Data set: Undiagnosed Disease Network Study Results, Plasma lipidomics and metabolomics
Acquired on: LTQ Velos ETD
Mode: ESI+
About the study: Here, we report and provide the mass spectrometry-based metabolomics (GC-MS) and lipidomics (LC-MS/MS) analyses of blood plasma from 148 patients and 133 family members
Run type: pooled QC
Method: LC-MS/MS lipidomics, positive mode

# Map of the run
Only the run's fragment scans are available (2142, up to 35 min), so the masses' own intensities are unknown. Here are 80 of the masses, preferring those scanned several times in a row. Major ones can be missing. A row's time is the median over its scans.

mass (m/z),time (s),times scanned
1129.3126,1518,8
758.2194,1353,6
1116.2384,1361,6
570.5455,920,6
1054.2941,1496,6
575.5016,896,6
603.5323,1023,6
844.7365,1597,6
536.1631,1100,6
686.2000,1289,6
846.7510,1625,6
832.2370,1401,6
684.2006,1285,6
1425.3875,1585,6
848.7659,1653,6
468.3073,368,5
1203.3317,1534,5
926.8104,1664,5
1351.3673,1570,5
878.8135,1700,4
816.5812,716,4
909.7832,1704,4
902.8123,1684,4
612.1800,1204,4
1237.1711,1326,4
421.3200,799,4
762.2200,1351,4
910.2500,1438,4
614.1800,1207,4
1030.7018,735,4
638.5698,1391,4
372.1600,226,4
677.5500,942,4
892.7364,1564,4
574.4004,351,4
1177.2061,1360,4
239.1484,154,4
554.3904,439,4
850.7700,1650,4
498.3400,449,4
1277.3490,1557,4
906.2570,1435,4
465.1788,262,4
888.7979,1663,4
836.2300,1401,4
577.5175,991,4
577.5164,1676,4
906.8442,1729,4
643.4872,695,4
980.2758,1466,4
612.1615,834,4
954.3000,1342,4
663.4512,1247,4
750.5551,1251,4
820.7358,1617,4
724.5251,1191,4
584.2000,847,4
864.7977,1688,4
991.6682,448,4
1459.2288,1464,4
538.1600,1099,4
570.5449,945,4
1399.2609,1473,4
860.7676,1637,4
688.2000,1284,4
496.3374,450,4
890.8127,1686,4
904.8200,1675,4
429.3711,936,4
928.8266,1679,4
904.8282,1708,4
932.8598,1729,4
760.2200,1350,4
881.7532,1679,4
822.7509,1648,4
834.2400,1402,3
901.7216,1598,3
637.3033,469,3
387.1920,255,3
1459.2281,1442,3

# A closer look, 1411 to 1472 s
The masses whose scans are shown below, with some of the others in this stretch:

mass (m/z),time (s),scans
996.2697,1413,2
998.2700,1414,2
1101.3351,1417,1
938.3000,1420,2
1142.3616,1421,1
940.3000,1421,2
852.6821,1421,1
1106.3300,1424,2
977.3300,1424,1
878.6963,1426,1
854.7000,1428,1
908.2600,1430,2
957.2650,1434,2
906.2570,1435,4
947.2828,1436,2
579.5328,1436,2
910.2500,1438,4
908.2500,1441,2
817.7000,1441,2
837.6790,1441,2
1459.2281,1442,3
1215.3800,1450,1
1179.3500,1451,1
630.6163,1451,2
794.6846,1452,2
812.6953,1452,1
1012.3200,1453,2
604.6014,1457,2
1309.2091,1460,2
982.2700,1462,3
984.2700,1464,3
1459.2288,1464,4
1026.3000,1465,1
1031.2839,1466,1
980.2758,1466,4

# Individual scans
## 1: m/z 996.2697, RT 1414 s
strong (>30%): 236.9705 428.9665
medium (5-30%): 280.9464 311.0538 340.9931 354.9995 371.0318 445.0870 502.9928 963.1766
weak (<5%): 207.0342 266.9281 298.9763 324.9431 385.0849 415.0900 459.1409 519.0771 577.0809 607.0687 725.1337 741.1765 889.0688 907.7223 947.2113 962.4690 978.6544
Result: Likely siloxane background ion. This scan alone may not settle the call.

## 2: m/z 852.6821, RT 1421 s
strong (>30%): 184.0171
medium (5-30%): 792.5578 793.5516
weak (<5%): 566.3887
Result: Ion formula probably C50H95NO7P+. This scan alone may not settle the call.

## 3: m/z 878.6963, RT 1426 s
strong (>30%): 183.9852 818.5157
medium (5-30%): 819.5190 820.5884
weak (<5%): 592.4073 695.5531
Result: Ion formula probably C52H97NO7P+. This scan alone may not settle the call. Much of the strong signal is not assigned to this ion.

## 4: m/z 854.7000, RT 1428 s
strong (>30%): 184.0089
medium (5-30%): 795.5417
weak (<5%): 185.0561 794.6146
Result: Ion formula probably C50H97NO7P+. This scan alone may not settle the call.

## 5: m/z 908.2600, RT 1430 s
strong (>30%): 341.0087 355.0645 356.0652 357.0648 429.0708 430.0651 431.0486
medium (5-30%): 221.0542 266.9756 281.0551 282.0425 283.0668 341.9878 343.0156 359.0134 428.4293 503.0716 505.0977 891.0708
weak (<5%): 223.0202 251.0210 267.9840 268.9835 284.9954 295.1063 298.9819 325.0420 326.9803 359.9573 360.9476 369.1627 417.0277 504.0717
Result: Likely siloxane background ion. This scan alone may not settle the call.

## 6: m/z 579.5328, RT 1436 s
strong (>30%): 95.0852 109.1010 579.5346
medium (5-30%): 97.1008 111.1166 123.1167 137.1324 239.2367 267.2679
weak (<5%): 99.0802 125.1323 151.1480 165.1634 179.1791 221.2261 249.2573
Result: The ion is C37H71O4+. Class: Glycerolipids.
Peaks:
- 95.0852 C7H11+
- 97.1008 C7H13+
- 109.1010 C8H13+
- 111.1166 C8H15+
- 123.1167 C9H15+
- 125.1323 C9H17+
- 137.1324 C10H17+
- 151.1480 C11H19+
- 165.1634 C12H21+
- 221.2261 C16H29+
- 239.2367 C16H31O+
- 249.2573 C18H33+
- 267.2679 C18H35O+
- 579.5346 C37H71O4+ (precursor)

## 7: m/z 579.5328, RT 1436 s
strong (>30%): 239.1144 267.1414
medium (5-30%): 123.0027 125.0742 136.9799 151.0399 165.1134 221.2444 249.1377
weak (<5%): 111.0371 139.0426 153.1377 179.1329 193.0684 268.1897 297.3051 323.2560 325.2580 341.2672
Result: The ion is C37H71O4+. This scan alone may not settle the call.

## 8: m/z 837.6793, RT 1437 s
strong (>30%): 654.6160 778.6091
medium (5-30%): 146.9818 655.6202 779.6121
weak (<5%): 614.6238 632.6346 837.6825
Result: C47H95N2NaO6P+; most likely C47H95N2O6P as [M+Na]+. No structure assigned.
Peaks:
- 146.9818 C2H5NaO4P+
- 778.6091 C44H86NNaO6P+
- 837.6825 C47H95N2NaO6P+ (precursor)

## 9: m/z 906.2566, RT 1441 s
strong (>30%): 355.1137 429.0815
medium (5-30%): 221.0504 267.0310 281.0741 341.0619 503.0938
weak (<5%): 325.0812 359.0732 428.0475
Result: Likely siloxane background ion. This scan alone may not settle the call.

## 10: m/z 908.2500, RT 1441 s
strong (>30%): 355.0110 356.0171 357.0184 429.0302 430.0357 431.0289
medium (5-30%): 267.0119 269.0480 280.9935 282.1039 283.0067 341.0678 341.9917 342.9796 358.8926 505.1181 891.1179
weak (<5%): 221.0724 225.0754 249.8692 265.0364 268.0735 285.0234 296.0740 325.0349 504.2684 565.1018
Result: Likely siloxane background ion. This scan alone may not settle the call.

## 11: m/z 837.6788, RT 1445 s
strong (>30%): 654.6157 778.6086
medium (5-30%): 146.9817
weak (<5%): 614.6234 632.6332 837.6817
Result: Likely the lipid SM 42:1;O2 (C47H95N2O6P, [M+Na]+).
Peaks:
- 146.9817 C2H5NaO4P+
- 778.6086 C44H86NNaO6P+
- 837.6817 C47H95N2NaO6P+ (precursor)

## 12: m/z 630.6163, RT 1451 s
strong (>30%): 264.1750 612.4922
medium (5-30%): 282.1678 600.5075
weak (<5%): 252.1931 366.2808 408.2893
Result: The ion is C42H80NO2+. This scan alone may not settle the call. Much of the strong signal is not assigned to this ion.

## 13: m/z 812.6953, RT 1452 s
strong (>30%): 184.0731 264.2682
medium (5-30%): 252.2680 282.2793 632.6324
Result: Level 3: HexCer 18:1;O2/24:0 | C48H93NO8 | [M+H]+.
Peaks:
- 252.2680 C17H34N+
- 264.2682 C18H34N+
- 282.2793 C18H36NO+
- 632.6324 C42H82NO2+

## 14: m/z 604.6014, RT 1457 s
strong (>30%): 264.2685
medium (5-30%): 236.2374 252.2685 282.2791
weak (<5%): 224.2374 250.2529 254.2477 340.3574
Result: Cer 18:1;O2/22:0, C40H79NO3, [M+H-H2O]+; ceramide by its class-specific fragments.
Peaks:
- 236.2374 C16H30N+
- 252.2685 C17H34N+
- 264.2685 C18H34N+
- 282.2791 C18H36NO+

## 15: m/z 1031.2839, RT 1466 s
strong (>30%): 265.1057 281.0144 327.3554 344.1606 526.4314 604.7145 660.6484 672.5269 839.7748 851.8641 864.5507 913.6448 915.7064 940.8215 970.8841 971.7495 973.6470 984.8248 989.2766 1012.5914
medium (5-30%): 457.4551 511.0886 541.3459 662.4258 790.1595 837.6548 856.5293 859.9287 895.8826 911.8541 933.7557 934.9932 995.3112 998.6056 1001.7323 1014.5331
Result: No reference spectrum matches. No confident formula. Precursor loses HCl to 995.3112, C2H2O to 989.2766.

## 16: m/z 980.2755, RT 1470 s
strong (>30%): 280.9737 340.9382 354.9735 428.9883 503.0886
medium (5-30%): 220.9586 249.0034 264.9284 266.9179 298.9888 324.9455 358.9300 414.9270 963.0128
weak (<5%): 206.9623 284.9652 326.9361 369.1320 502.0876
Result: Likely siloxane background ion. This scan alone may not settle the call.

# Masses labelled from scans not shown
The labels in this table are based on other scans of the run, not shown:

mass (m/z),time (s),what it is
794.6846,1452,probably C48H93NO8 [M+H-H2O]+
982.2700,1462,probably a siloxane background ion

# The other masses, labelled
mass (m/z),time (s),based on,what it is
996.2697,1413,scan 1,probably a siloxane background ion
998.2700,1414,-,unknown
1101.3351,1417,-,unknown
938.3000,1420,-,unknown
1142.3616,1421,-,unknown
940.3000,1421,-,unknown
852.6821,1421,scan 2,tentatively C50H95NO7P+
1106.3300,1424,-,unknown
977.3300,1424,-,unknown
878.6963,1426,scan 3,tentatively C52H97NO7P+ (the spectrum may be mixed)
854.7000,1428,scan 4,tentatively C50H97NO7P+
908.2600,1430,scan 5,probably a siloxane background ion
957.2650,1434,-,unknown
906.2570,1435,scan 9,probably a siloxane background ion
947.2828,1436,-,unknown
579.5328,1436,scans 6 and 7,C37H71O4+
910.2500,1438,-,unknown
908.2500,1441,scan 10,probably a siloxane background ion
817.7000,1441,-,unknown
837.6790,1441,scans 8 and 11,"likely SM 42:1;O2, C47H95N2O6P [M+Na]+"
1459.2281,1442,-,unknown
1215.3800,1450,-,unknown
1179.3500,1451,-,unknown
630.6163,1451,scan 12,probably C42H80NO2+ (the spectrum may be mixed)
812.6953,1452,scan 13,"HexCer 18:1;O2/24:0, C48H93NO8 [M+H]+"
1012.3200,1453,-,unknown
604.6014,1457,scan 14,"Cer 18:1;O2/22:0, C40H79NO3 [M+H-H2O]+"
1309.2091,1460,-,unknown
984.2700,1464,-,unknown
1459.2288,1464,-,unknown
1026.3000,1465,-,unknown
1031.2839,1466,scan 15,unknown
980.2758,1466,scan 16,probably a siloxane background ion